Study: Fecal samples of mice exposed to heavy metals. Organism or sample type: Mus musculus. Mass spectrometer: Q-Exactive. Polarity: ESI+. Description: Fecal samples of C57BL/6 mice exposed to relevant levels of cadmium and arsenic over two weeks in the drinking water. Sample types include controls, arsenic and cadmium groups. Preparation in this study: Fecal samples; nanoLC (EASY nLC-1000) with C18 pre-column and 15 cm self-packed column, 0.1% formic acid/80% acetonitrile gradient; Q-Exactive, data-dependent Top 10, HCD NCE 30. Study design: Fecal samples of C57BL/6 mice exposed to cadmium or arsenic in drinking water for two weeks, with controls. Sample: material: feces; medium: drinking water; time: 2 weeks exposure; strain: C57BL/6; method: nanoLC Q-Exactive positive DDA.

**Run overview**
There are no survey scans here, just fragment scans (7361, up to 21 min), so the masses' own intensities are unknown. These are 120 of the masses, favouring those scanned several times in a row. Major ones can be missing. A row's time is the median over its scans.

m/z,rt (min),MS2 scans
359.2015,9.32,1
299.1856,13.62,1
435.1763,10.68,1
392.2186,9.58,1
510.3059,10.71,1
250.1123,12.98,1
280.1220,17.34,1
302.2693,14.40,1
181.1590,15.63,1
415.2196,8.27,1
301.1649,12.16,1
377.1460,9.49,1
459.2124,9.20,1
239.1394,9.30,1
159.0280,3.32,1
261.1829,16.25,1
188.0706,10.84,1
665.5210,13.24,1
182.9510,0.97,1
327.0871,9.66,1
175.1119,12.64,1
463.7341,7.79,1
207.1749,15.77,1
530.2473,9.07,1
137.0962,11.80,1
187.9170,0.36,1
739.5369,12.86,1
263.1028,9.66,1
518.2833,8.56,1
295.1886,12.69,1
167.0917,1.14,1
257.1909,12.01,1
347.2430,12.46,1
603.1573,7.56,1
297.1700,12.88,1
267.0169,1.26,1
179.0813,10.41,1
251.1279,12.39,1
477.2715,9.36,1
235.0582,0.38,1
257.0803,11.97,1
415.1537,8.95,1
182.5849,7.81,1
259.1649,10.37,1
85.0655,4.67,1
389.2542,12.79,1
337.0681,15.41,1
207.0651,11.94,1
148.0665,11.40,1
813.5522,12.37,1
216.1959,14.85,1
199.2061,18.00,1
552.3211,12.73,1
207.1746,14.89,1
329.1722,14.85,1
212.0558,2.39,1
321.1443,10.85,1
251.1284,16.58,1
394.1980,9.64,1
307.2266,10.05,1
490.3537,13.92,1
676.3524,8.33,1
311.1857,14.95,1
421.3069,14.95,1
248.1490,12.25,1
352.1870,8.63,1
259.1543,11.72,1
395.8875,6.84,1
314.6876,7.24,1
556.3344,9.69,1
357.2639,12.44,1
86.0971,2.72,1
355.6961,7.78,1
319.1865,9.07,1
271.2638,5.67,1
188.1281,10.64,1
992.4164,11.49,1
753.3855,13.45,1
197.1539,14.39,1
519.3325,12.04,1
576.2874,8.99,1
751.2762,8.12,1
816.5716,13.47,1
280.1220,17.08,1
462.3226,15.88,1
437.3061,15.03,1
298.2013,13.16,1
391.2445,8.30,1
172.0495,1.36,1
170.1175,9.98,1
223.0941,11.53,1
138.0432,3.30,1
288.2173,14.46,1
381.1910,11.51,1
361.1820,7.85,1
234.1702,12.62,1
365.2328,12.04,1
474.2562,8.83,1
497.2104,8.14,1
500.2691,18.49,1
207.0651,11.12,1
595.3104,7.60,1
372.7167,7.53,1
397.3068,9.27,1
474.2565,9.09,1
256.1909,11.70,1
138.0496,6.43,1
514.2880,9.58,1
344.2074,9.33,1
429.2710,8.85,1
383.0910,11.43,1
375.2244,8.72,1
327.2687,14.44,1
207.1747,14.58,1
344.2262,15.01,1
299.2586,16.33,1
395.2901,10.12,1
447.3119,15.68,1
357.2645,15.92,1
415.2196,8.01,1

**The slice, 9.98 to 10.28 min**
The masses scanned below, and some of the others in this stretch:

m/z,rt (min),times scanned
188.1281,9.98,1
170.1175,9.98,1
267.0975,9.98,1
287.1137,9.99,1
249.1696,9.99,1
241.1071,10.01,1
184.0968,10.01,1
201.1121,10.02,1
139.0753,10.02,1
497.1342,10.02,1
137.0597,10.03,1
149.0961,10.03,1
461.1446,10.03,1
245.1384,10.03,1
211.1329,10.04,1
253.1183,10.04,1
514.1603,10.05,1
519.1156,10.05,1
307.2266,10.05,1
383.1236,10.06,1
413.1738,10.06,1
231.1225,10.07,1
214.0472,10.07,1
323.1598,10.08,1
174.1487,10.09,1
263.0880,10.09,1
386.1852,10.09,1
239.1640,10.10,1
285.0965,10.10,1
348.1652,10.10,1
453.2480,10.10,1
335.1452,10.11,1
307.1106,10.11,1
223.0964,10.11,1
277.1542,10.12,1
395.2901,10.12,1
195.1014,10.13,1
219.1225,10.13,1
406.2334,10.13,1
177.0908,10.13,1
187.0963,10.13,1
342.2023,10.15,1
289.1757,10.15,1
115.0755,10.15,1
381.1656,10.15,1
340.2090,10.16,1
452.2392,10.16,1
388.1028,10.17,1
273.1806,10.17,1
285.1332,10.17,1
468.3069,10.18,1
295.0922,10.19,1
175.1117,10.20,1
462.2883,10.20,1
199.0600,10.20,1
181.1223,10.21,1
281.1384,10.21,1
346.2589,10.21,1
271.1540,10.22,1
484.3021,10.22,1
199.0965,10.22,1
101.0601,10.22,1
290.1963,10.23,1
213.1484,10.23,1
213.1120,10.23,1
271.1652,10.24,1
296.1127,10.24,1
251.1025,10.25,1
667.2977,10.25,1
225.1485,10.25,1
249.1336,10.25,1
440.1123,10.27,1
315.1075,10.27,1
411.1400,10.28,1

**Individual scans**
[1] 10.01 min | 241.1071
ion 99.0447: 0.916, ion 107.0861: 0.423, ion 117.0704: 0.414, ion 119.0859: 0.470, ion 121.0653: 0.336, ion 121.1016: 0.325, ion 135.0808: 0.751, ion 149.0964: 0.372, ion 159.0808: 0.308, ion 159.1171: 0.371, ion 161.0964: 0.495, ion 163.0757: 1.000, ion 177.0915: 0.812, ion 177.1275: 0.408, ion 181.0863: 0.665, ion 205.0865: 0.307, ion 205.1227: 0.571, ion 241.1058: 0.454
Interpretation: The ion is C12H17O5+.
Peak formulas, by exact mass:
241.1058: C12H17O5+ precursor
205.0865: C12H13O3+ loss of 2 H2O
181.0863: C10H13O3+ loss of C2H4O2
177.0915: C11H13O2+ loss of CH2O2 + H2O
163.0757: C10H11O2+ loss of C2H6O3
161.0964: C11H13O+ loss of CH4O4
159.0808: C11H11O+
149.0964: C10H13O+ loss of C2H4O4
135.0808: C9H11O+ loss of C3H6O4
121.1016: C9H13+ loss of C3H4O5
121.0653: C8H9O+ loss of C4H8O4
119.0859: C9H11+ loss of C3H6O5
117.0704: C9H9+ loss of C3H8O5
107.0861: C8H11+ loss of C4H6O5
99.0447: C5H7O2+ loss of C7H10O3

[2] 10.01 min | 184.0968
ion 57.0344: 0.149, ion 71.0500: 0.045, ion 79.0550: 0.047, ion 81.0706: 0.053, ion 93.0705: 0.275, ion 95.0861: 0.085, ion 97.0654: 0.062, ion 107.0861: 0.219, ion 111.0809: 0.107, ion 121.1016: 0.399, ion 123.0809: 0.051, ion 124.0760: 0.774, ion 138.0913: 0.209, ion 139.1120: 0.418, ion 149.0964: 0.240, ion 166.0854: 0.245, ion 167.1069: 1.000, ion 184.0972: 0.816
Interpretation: Best ion formula, uncertain: C9H14NO3+.

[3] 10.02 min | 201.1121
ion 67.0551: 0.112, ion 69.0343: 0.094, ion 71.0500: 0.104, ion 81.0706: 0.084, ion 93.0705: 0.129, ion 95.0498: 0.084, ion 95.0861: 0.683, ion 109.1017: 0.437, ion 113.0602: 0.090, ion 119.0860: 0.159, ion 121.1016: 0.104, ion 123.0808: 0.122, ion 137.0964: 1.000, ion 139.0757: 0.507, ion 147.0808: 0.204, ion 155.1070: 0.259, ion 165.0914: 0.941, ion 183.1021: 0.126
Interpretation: The ion is C10H17O4+.
Peak formulas, by exact mass:
183.1021: C10H15O3+ loss of H2O
165.0914: C10H13O2+ loss of 2 H2O
155.1070: C9H15O2+ loss of CH2O2
147.0808: C10H11O+ loss of 3 H2O
139.0757: C8H11O2+ loss of C2H6O2
137.0964: C9H13O+ loss of CH2O2 + H2O
123.0808: C8H11O+ loss of C2H6O3
121.1016: C9H13+ loss of CH4O4
119.0860: C9H11+
113.0602: C6H9O2+ loss of C4H8O2
109.1017: C8H13+ loss of C2H4O4
95.0861: C7H11+ loss of C3H6O4
95.0498: C6H7O+ loss of C4H10O3
93.0705: C7H9+ loss of C3H8O4
81.0706: C6H9+ loss of C4H8O4
71.0500: C4H7O+ loss of C6H10O3
69.0343: C4H5O+ loss of C6H12O3
67.0551: C5H7+ loss of C5H10O4

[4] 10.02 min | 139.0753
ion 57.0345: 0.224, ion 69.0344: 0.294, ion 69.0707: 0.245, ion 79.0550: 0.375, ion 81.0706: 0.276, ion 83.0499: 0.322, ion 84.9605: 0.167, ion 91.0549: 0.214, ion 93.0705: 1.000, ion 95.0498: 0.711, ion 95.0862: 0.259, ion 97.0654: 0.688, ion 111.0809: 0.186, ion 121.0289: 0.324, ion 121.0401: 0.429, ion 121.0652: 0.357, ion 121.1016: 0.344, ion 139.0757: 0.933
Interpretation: The ion is C8H11O2+.
Peak formulas, by exact mass:
139.0757: C8H11O2+ precursor
121.0652: C8H9O+ loss of H2O
111.0809: C7H11O+ loss of CO
97.0654: C6H9O+ loss of C2H2O
95.0862: C7H11+ loss of CO2
95.0498: C6H7O+ loss of C2H4O
93.0705: C7H9+ loss of CH2O2
91.0549: C7H7+ loss of CH4O2
83.0499: C5H7O+ loss of C3H4O
81.0706: C6H9+ loss of C2H2O2
79.0550: C6H7+ loss of C2H4O2
69.0707: C5H9+ loss of C3H2O2
69.0344: C4H5O+ loss of C4H6O
57.0345: C3H5O+ loss of C5H6O

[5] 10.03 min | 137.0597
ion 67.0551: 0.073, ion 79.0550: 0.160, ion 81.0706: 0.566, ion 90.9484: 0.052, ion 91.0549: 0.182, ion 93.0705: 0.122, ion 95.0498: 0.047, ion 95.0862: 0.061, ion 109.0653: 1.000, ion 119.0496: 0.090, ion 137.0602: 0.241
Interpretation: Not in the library, but it fragments like 4-Methylcatechol (Cc1ccc(O)c(O)c1) offset by +12.0000 = +C. Formula C8H8O2, [M+H]+. Treat the relationship as a lead only.
Peak formulas, by exact mass:
137.0602: C8H9O2+ precursor
119.0496: C8H7O+ loss of H2O
109.0653: C7H9O+ loss of CO
95.0498: C6H7O+ loss of C2H2O
93.0705: C7H9+ loss of CO2
91.0549: C7H7+ loss of CH2O2
81.0706: C6H9+ loss of C2O2
79.0550: C6H7+ loss of C2H2O2
67.0551: C5H7+ loss of C3H2O2

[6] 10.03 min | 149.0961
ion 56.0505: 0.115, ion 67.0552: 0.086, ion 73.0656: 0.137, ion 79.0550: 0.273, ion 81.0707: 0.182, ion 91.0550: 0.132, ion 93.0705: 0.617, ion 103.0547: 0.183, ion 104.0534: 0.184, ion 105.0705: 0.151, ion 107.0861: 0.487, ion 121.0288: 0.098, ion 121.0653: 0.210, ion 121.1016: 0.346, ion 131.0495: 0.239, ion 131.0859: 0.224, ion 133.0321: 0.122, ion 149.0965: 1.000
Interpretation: The ion is C10H13O+. Possibly formed in the source.
Peak formulas, by exact mass:
149.0965: C10H13O+ precursor
131.0859: C10H11+ loss of H2O
121.1016: C9H13+ loss of CO
121.0653: C8H9O+ loss of C2H4
107.0861: C8H11+ loss of C2H2O
105.0705: C8H9+ loss of C2H4O
103.0547: C8H7+ loss of C2H6O
93.0705: C7H9+ loss of C3H4O
91.0550: C7H7+ loss of C3H6O
81.0707: C6H9+ loss of C4H4O
79.0550: C6H7+ loss of C4H6O
73.0656: C4H9O+ loss of C6H4
67.0552: C5H7+ loss of C5H6O

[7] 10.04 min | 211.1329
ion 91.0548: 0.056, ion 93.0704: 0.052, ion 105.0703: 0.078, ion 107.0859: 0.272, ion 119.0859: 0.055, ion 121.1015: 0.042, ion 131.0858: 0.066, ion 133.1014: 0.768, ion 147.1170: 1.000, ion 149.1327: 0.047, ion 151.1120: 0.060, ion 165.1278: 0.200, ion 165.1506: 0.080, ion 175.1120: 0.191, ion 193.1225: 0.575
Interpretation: The ion is C12H19O3+.
Peak formulas, by exact mass:
193.1225: C12H17O2+ loss of H2O
175.1120: C12H15O+ loss of 2 H2O
165.1278: C11H17O+ loss of CH2O2
151.1120: C10H15O+ loss of C2H4O2
149.1327: C11H17+ loss of CH2O3
147.1170: C11H15+ loss of CH2O2 + H2O
133.1014: C10H13+ loss of C2H6O3
131.0858: C10H11+
121.1015: C9H13+ loss of C3H6O3
119.0859: C9H11+ loss of C3H8O3
107.0859: C8H11+ loss of C4H8O3
105.0703: C8H9+ loss of C4H10O3
93.0704: C7H9+ loss of C5H10O3
91.0548: C7H7+ loss of C5H12O3

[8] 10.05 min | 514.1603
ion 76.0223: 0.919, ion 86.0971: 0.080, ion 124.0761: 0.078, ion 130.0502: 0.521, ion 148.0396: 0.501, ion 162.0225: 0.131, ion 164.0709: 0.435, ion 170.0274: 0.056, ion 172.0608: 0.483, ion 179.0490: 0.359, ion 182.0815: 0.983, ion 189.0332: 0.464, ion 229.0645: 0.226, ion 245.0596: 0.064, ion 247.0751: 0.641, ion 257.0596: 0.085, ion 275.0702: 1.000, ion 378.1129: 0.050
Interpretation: Best ion formula, uncertain: C20H28N5O9S+. This ion alone may not settle the call.
Peak formulas, by exact mass:
378.1129: C17H20N3O5S+ loss of C3H8N2O4
189.0332: C6H9N2O3S+
182.0815: C9H12NO3+
172.0608: C7H10NO4+
170.0274: C7H8NO2S+
164.0709: C9H10NO2+
162.0225: C5H8NO3S+
148.0396: C8H6NO2+
130.0502: C5H8NO3+
124.0761: C7H10NO+
86.0971: C5H12N+
76.0223: C2H6NS+

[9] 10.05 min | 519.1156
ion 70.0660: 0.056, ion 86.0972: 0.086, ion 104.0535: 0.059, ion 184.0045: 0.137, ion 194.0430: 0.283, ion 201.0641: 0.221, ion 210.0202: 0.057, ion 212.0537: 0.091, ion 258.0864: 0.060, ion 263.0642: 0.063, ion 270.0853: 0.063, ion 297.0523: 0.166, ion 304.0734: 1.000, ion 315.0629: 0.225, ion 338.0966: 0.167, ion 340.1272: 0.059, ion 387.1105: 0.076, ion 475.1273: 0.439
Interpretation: Likely formula C20H24N4O9S ([M+Na]+, ion C20H24N4NaO9S+). This ion alone may not settle the call.
Peak formulas, by exact mass:
475.1273: C19H24N4NaO7S+ loss of CO2
340.1272: C16H19N3NaO4+ loss of C4H5NO5S
270.0853: C12H13N3NaO3+
258.0864: C11H13N3NaO3+
201.0641: C9H10N2NaO2+
194.0430: C7H9NNaO4+
104.0535: C4H10NS+
86.0972: C5H12N+
70.0660: C4H8N+

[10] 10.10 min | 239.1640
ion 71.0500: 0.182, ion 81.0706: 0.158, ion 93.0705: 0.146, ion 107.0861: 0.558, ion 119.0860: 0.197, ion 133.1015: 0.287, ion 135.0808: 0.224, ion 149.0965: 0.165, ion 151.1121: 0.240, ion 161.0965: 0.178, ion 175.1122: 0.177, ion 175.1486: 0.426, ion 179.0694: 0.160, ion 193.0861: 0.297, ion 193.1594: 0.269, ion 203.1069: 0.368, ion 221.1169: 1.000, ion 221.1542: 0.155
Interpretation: Best ion formula, uncertain: C14H23O3+.
Peak formulas, by exact mass:
221.1542: C14H21O2+ loss of H2O
193.1594: C13H21O+ loss of CH2O2
175.1486: C13H19+ loss of CH2O2 + H2O
175.1122: C12H15O+
161.0965: C11H13O+
151.1121: C10H15O+ loss of C4H8O2
149.0965: C10H13O+ loss of C4H10O2
135.0808: C9H11O+ loss of C5H12O2
133.1015: C10H13+ loss of C4H10O3
119.0860: C9H11+ loss of C5H12O3
107.0861: C8H11+ loss of C6H12O3
93.0705: C7H9+ loss of C7H14O3
81.0706: C6H9+ loss of C8H14O3
71.0500: C4H7O+ loss of C10H16O2

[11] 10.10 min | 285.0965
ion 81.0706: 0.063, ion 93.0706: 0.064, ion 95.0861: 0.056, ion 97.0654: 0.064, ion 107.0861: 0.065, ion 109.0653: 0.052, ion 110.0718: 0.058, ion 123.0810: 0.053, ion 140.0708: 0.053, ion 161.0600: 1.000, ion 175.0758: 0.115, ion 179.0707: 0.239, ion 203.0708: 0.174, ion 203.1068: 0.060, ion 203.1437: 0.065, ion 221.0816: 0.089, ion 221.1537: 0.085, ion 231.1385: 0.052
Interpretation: Best ion formula, uncertain: C13H17O7+. This scan alone may not settle the call.
Peak formulas, by exact mass:
221.0816: C12H13O4+ loss of CH2O2 + H2O
203.0708: C12H11O3+
179.0707: C10H11O3+ loss of C3H6O4
175.0758: C11H11O2+ loss of C2H6O5
161.0600: C10H9O2+ loss of C3H8O5
123.0810: C8H11O+ loss of C5H6O6
109.0653: C7H9O+ loss of C6H8O6
107.0861: C8H11+ loss of C5H6O7
97.0654: C6H9O+ loss of C7H8O6
95.0861: C7H11+ loss of C6H6O7
93.0706: C7H9+ loss of C6H8O7
81.0706: C6H9+

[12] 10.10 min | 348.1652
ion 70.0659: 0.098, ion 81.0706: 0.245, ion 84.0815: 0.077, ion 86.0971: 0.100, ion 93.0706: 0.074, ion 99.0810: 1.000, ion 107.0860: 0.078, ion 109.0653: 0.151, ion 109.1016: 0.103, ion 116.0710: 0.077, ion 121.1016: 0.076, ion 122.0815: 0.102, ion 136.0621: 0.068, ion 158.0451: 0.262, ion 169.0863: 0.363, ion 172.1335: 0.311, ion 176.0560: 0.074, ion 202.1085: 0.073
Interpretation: Best ion formula, uncertain: C15H26NO8+.
Peak formulas, by exact mass:
202.1085: C9H16NO4+ loss of C6H10O4
176.0560: C6H10NO5+ loss of C9H16O3
172.1335: C9H18NO2+ loss of C6H8O6
169.0863: C9H13O3+ loss of C6H13NO5
158.0451: C6H8NO4+ loss of C9H18O4
136.0621: C4H10NO4+
122.0815: C4H12NO3+
121.1016: C9H13+
116.0710: C5H10NO2+
109.1016: C8H13+
109.0653: C7H9O+
107.0860: C8H11+
99.0810: C6H11O+
93.0706: C7H9+
86.0971: C5H12N+
84.0815: C5H10N+
81.0706: C6H9+
70.0659: C4H8N+

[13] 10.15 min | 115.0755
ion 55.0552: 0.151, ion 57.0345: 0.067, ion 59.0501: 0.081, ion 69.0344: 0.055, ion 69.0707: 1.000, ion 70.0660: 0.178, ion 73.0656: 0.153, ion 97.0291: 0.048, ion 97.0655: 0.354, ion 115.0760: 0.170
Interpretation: The ion is best explained as C6H11O2+.
Peak formulas, by exact mass:
115.0760: C6H11O2+ precursor
97.0655: C6H9O+ loss of H2O
73.0656: C4H9O+ loss of C2H2O
69.0707: C5H9+ loss of CH2O2
69.0344: C4H5O+ loss of C2H6O
59.0501: C3H7O+ loss of C3H4O
57.0345: C3H5O+ loss of C3H6O
55.0552: C4H7+ loss of C2H4O2

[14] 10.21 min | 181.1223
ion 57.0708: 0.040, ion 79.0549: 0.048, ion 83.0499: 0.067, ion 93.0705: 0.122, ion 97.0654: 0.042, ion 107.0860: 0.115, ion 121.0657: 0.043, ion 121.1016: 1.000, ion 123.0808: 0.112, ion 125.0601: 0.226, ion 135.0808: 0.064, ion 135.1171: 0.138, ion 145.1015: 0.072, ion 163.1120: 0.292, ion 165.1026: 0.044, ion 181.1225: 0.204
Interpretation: The ion is C11H17O2+.
Peak formulas, by exact mass:
181.1225: C11H17O2+ precursor
163.1120: C11H15O+ loss of H2O
145.1015: C11H13+ loss of 2 H2O
135.1171: C10H15+ loss of CH2O2
135.0808: C9H11O+ loss of C2H6O
125.0601: C7H9O2+ loss of C4H8
123.0808: C8H11O+ loss of C3H6O
121.1016: C9H13+ loss of C2H4O2
121.0657: C8H9O+ loss of C3H8O
107.0860: C8H11+ loss of C3H6O2
97.0654: C6H9O+ loss of C5H8O
93.0705: C7H9+ loss of C4H8O2
83.0499: C5H7O+ loss of C6H10O
79.0549: C6H7+ loss of C5H10O2
57.0708: C4H9+ loss of C7H8O2

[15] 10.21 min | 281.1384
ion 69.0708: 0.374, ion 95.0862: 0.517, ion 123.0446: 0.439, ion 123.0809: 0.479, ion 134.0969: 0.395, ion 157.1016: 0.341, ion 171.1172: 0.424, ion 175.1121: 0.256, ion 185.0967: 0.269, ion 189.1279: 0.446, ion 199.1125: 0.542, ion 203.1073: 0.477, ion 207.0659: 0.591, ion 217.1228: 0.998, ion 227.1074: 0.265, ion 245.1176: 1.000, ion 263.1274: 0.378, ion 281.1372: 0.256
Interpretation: Best formula C15H20O5 as [M+H]+; not identified further.
Peak formulas, by exact mass:
281.1372: C15H21O5+ precursor
245.1176: C15H17O3+ loss of 2 H2O
227.1074: C15H15O2+ loss of 3 H2O
217.1228: C14H17O2+ loss of CH2O2 + H2O
207.0659: C11H11O4+ loss of C4H10O
203.1073: C13H15O2+ loss of C2H6O3
199.1125: C14H15O+
189.1279: C13H17O+ loss of C2H4O4
185.0967: C13H13O+
175.1121: C12H15O+ loss of C3H6O4
171.1172: C13H15+ loss of C2H6O5
157.1016: C12H13+ loss of C3H8O5
123.0809: C8H11O+ loss of C7H10O4
123.0446: C7H7O2+ loss of C8H14O3
95.0862: C7H11+ loss of C8H10O5
69.0708: C5H9+

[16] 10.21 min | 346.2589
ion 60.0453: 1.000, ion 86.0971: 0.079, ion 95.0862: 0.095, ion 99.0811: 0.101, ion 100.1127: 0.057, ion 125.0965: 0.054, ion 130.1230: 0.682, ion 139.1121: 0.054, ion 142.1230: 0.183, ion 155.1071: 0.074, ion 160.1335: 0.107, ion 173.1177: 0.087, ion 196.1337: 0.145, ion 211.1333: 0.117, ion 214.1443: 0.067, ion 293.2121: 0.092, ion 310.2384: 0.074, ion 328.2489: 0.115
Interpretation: Best formula C18H35NO5 as [M+H]+; not identified further.
Peak formulas, by exact mass:
328.2489: C18H34NO4+ loss of H2O
310.2384: C18H32NO3+ loss of 2 H2O
293.2121: C18H29O3+ loss of 2 H2O + NH3
214.1443: C11H20NO3+ loss of C7H16O2
173.1177: C9H17O3+ loss of C9H19NO2
160.1335: C8H18NO2+ loss of C10H18O3
155.1071: C9H15O2+ loss of C9H21NO3
142.1230: C8H16NO+
139.1121: C9H15O+
130.1230: C7H16NO+
125.0965: C8H13O+
100.1127: C6H14N+
99.0811: C6H11O+
95.0862: C7H11+
86.0971: C5H12N+
60.0453: C2H6NO+

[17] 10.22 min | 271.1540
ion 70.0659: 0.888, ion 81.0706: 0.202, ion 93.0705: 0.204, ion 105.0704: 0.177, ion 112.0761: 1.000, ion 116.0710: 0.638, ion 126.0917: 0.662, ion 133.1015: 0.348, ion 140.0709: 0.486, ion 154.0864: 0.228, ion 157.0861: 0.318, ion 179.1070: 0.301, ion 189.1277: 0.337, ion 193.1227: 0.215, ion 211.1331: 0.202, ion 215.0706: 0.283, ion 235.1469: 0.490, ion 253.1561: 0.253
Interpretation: Precursor loses C2H4O2 to 211.1331. By mass alone: 133.1015 C10H13+, 112.0761 C6H10NO+, 105.0704 C8H9+, 93.0705 C7H9+, 81.0706 C6H9+, 70.0659 C4H8N+.

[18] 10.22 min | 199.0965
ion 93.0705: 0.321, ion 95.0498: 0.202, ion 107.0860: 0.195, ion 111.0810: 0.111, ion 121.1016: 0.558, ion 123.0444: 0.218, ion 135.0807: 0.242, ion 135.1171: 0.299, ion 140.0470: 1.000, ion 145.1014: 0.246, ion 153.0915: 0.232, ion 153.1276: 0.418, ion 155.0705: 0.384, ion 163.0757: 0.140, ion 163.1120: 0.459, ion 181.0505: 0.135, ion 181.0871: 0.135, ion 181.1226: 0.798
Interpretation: The ion is C10H15O4+. Possibly formed in the source.
Peak formulas, by exact mass:
181.0871: C10H13O3+ loss of H2O
163.0757: C10H11O2+ loss of 2 H2O
155.0705: C8H11O3+ loss of C2H4O
153.0915: C9H13O2+ loss of CH2O2
140.0470: C7H8O3+•
135.0807: C9H11O+ loss of CH2O2 + H2O
123.0444: C7H7O2+ loss of C3H8O2
121.1016: C9H13+ loss of CH2O4
111.0810: C7H11O+ loss of C3H4O3
107.0860: C8H11+ loss of C2H4O4
95.0498: C6H7O+ loss of C4H8O3
93.0705: C7H9+ loss of C3H6O4

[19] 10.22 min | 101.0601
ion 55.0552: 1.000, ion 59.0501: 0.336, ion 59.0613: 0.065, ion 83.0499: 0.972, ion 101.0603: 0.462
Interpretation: Level 3: related to the [M+H]+ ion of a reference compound, Cc1cc(O)c(C)o1, with -C (-12.0000 Da). Formula C5H8O2, [M+H]+. The link is tentative.
Peak formulas, by exact mass:
101.0603: C5H9O2+ precursor
83.0499: C5H7O+ loss of H2O
59.0501: C3H7O+ loss of C2H2O
55.0552: C4H7+ loss of CH2O2

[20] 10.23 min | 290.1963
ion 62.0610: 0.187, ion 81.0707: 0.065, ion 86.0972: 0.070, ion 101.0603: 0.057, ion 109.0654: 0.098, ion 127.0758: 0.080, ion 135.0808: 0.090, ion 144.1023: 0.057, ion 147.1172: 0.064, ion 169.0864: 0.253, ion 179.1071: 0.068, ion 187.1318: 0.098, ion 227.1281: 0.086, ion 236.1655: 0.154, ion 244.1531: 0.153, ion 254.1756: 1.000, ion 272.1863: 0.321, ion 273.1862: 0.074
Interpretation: Best formula C14H27NO5 as [M+H]+; not identified further.
Peak formulas, by exact mass:
272.1863: C14H26NO4+ loss of H2O
254.1756: C14H24NO3+ loss of 2 H2O
236.1655: C14H22NO2+ loss of 3 H2O
227.1281: C12H19O4+
179.1071: C11H15O2+
147.1172: C11H15+
144.1023: C7H14NO2+ loss of C7H14O3
135.0808: C9H11O+
127.0758: C7H11O2+ loss of C7H17NO3
109.0654: C7H9O+
101.0603: C5H9O2+ loss of C9H19NO3
86.0972: C5H12N+
81.0707: C6H9+
62.0610: C2H8NO+

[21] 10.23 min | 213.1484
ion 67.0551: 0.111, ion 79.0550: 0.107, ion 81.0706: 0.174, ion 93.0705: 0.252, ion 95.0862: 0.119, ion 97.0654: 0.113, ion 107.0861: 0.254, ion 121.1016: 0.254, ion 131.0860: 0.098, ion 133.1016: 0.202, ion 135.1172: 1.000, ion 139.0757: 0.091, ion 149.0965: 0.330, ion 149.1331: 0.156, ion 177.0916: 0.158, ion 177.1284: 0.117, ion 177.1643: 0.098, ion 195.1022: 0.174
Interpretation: The ion is C12H21O3+.
Peak formulas, by exact mass:
177.1284: C12H17O+ loss of 2 H2O
149.1331: C11H17+ loss of CH2O2 + H2O
149.0965: C10H13O+
139.0757: C8H11O2+ loss of C4H10O
135.1172: C10H15+ loss of C2H6O3
133.1016: C10H13+
131.0860: C10H11+
121.1016: C9H13+ loss of C3H8O3
107.0861: C8H11+ loss of C4H10O3
97.0654: C6H9O+ loss of C6H12O2
95.0862: C7H11+ loss of C5H10O3
93.0705: C7H9+ loss of C5H12O3
81.0706: C6H9+ loss of C6H12O3
79.0550: C6H7+ loss of C6H14O3
67.0551: C5H7+ loss of C7H14O3

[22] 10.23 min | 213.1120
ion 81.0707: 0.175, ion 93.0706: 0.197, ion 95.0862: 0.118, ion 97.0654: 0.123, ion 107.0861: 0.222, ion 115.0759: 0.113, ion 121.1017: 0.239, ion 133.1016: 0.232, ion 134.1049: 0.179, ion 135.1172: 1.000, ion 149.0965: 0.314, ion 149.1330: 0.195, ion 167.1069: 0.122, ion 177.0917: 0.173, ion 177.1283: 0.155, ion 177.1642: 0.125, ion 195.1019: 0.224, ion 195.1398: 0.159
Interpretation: Likely formula C11H16O4 ([M+H]+, ion C11H17O4+).
Peak formulas, by exact mass:
195.1019: C11H15O3+ loss of H2O
177.0917: C11H13O2+ loss of 2 H2O
167.1069: C10H15O2+ loss of CH2O2
149.0965: C10H13O+ loss of CH2O2 + H2O
135.1172: C10H15+ loss of CH2O4
133.1016: C10H13+ loss of CH4O4
121.1017: C9H13+ loss of C2H4O4
115.0759: C6H11O2+ loss of C5H6O2
107.0861: C8H11+ loss of C3H6O4
97.0654: C6H9O+ loss of C5H8O3
95.0862: C7H11+ loss of C4H6O4
93.0706: C7H9+ loss of C4H8O4
81.0707: C6H9+ loss of C5H8O4

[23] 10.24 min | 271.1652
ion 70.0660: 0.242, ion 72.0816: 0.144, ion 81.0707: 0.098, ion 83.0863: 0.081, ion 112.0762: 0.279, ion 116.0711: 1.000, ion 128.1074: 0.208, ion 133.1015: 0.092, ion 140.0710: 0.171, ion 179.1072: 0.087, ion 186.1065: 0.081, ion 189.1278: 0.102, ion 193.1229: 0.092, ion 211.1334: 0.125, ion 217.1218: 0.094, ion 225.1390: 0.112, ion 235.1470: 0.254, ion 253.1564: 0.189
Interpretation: Likely formula C13H22N2O4 ([M+H]+, ion C13H23N2O4+). Class: Carboxylic acids and derivatives.
Peak formulas, by exact mass:
253.1564: C13H21N2O3+ loss of H2O
211.1334: C12H19O3+ loss of CH4N2O
193.1229: C12H17O2+ loss of CH6N2O2
179.1072: C11H15O2+ loss of C2H8N2O2
140.0710: C7H10NO2+ loss of C6H13NO2
133.1015: C10H13+ loss of C3H10N2O4
128.1074: C7H14NO+ loss of C6H9NO3
116.0711: C5H10NO2+ loss of C8H13NO2
112.0762: C6H10NO+ loss of C7H13NO3
83.0863: C6H11+ loss of C7H12N2O4
81.0707: C6H9+ loss of C7H14N2O4
72.0816: C4H10N+ loss of C9H13NO4
70.0660: C4H8N+

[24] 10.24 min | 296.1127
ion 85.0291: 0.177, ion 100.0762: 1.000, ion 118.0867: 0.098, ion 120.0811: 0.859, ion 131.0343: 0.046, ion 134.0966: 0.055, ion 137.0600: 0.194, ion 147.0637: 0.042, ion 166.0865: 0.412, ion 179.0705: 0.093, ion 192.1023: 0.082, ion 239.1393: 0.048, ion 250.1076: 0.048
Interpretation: Likely formula C14H17NO6 ([M+H]+, ion C14H18NO6+). Class: Carboxylic acids and derivatives.
Peak formulas, by exact mass:
250.1076: C13H16NO4+ loss of CH2O2
192.1023: C11H14NO2+ loss of C3H4O4
179.0705: C10H11O3+ loss of C4H7NO3
166.0865: C9H12NO2+ loss of C5H6O4
137.0600: C8H9O2+ loss of C6H9NO4
134.0966: C9H12N+ loss of C5H6O6
131.0343: C5H7O4+ loss of C9H11NO2
120.0811: C8H10N+ loss of C6H8O6
118.0867: C5H12NO2+ loss of C9H6O4
100.0762: C5H10NO+ loss of C9H8O5
85.0291: C4H5O2+

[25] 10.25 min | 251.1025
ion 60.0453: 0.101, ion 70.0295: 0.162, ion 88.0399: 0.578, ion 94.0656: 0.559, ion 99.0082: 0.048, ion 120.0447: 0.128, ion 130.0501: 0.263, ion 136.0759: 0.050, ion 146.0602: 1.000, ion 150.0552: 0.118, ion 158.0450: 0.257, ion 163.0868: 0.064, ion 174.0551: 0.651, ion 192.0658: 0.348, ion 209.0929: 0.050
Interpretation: [M+H]+ of C12H14N2O4; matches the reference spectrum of CC(=O)NC(CC(=O)c1ccccc1N)C(=O)O. No standard was run, so an isomer is possible.
Peak formulas, by exact mass:
209.0929: C10H13N2O3+ loss of C2H2O
192.0658: C10H10NO3+ loss of C2H5NO
174.0551: C10H8NO2+ loss of C2H7NO2
163.0868: C9H11N2O+ loss of C3H4O3
158.0450: C6H8NO4+ loss of C6H7N
150.0552: C8H8NO2+ loss of C4H7NO2
146.0602: C9H8NO+ loss of C3H7NO3
136.0759: C8H10NO+ loss of C4H5NO3
130.0501: C5H8NO3+ loss of C7H7NO
120.0447: C7H6NO+ loss of C5H9NO3
99.0082: C4H3O3+ loss of C8H12N2O
94.0656: C6H8N+ loss of C6H7NO4
88.0399: C3H6NO2+ loss of C9H9NO2
70.0295: C3H4NO+ loss of C9H11NO3
60.0453: C2H6NO+ loss of C10H9NO3

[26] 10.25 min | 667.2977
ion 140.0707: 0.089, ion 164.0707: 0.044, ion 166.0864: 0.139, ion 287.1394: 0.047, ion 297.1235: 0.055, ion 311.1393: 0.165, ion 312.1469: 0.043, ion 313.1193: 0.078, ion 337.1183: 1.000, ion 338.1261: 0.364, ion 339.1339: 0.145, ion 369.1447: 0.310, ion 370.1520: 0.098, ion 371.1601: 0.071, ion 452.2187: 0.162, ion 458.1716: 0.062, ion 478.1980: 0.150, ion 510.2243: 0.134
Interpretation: Likely formula C34H42N4O10 ([M+H]+, ion C34H43N4O10+).
Peak formulas, by exact mass:
510.2243: C27H32N3O7+ loss of C7H11NO3
478.1980: C26H28N3O6+ loss of C8H15NO4
458.1716: C26H24N3O5+
452.2187: C25H30N3O5+
371.1601: C20H23N2O5+
370.1520: C17H24NO8+
369.1447: C20H21N2O5+
339.1339: C19H19N2O4+
338.1261: C16H20NO7+
337.1183: C19H17N2O4+
313.1193: C17H17N2O4+
312.1469: C15H22NO6+
311.1393: C18H19N2O3+
297.1235: C17H17N2O3+
287.1394: C16H19N2O3+
166.0864: C9H12NO2+
164.0707: C9H10NO2+
140.0707: C7H10NO2+

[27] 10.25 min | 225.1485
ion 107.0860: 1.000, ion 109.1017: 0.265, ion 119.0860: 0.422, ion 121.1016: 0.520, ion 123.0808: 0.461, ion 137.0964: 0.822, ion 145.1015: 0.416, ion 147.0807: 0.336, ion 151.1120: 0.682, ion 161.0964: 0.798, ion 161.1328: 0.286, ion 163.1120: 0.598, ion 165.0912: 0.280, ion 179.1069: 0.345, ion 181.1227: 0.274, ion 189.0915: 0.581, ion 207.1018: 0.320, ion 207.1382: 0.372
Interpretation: Likely formula C13H20O3 ([M+H]+, ion C13H21O3+).
Peak formulas, by exact mass:
207.1382: C13H19O2+ loss of H2O
181.1227: C11H17O2+ loss of C2H4O
179.1069: C11H15O2+ loss of C2H6O
165.0912: C10H13O2+ loss of C3H8O
163.1120: C11H15O+ loss of C2H6O2
161.1328: C12H17+ loss of CH2O2 + H2O
161.0964: C11H13O+
151.1120: C10H15O+ loss of C3H6O2
147.0807: C10H11O+
145.1015: C11H13+
137.0964: C9H13O+ loss of C4H8O2
123.0808: C8H11O+ loss of C5H10O2
121.1016: C9H13+ loss of C4H8O3
119.0860: C9H11+ loss of C4H10O3
109.1017: C8H13+ loss of C5H8O3
107.0860: C8H11+ loss of C5H10O3

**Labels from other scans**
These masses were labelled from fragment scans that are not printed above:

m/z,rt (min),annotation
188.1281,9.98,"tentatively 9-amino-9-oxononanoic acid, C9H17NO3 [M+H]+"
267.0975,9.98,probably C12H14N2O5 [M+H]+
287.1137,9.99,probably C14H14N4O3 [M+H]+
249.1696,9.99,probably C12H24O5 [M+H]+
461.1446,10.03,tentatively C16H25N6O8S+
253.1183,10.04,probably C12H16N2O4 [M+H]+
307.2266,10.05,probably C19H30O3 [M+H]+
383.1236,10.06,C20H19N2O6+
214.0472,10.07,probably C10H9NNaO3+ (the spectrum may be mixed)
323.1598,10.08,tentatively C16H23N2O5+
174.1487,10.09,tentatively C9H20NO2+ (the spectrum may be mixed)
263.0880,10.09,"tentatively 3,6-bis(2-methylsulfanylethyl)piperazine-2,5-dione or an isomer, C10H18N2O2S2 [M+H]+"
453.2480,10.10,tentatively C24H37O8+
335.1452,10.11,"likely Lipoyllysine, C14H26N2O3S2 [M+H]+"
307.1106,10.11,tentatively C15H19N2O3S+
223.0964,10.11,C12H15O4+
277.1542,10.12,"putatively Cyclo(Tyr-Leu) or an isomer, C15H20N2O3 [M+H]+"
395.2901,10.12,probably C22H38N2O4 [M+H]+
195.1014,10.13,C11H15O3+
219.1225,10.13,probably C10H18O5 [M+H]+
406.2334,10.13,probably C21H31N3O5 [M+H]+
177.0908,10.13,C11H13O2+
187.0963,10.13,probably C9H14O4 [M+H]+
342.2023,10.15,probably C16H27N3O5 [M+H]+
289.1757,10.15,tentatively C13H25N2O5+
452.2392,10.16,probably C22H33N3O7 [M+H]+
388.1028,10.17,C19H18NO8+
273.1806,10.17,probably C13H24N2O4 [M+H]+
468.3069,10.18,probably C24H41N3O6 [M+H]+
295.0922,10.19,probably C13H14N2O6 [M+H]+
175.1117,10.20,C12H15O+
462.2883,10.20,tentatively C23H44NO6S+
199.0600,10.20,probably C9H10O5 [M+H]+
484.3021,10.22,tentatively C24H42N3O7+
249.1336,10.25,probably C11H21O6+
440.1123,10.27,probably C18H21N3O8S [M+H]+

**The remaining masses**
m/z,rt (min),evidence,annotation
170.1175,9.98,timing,probably [M+H-H2O]+ of the molecule that gives 188.1281 (tentatively 9-amino-9-oxononanoic acid)
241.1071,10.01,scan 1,C12H17O5+
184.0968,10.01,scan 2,tentatively C9H14NO3+
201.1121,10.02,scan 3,C10H17O4+
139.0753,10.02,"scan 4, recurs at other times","C8H11O2+ (perhaps background, or a peak's tail)"
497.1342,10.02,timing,probably [M+H]+ of the molecule that gives 519.1156 (C20H24N4O9S)
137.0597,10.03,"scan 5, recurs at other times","probably C8H8O2 [M+H]+ (perhaps background, or a peak's tail)"
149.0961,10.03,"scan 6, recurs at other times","C10H13O+ (perhaps background, or a peak's tail)"
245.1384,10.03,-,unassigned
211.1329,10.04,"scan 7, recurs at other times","C12H19O3+ (perhaps background, or a peak's tail)"
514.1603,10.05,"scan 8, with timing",probably [M+NH4]+ of the molecule that gives 519.1156 (C20H24N4O9S)
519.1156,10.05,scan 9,probably C20H24N4O9S [M+Na]+
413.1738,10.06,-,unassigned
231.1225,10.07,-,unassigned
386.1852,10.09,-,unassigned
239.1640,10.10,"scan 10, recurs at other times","tentatively C14H23O3+ (perhaps background, or a peak's tail)"
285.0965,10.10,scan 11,tentatively C13H17O7+
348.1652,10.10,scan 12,tentatively C15H26NO8+
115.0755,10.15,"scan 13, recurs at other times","C6H11O2+ (perhaps background, or a peak's tail)"
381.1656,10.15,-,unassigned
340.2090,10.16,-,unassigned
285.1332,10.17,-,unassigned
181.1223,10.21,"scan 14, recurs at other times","C11H17O2+ (perhaps background, or a peak's tail)"
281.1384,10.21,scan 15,probably C15H20O5 [M+H]+
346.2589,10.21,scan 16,probably C18H35NO5 [M+H]+
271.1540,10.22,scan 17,unassigned
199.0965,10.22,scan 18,C10H15O4+
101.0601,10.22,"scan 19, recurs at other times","probably C5H8O2 [M+H]+ (perhaps background, or a peak's tail)"
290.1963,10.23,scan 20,probably C14H27NO5 [M+H]+
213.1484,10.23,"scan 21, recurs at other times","C12H21O3+ (perhaps background, or a peak's tail)"
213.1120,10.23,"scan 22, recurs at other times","probably C11H16O4 [M+H]+ (perhaps background, or a peak's tail)"
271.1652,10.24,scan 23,probably C13H22N2O4 [M+H]+
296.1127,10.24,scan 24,probably C14H17NO6 [M+H]+
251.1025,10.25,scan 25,"putatively CC(=O)NC(CC(=O)c1ccccc1N)C(=O)O, C12H14N2O4 [M+H]+"
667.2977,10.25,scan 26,probably C34H42N4O10 [M+H]+
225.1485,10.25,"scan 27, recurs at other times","probably C13H20O3 [M+H]+ (perhaps background, or a peak's tail)"
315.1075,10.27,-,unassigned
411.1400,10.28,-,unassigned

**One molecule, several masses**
- At 9.98 min, 2 masses probably come from one molecule, tentatively 9-amino-9-oxononanoic acid (C9H17NO3): 188.1281 [M+H]+ and 170.1175 [M+H-H2O]+.
- At 10.05 min, 3 masses probably come from one molecule, C20H24N4O9S: 519.1156 [M+Na]+, 497.1342 [M+H]+ and 514.1603 [M+NH4]+.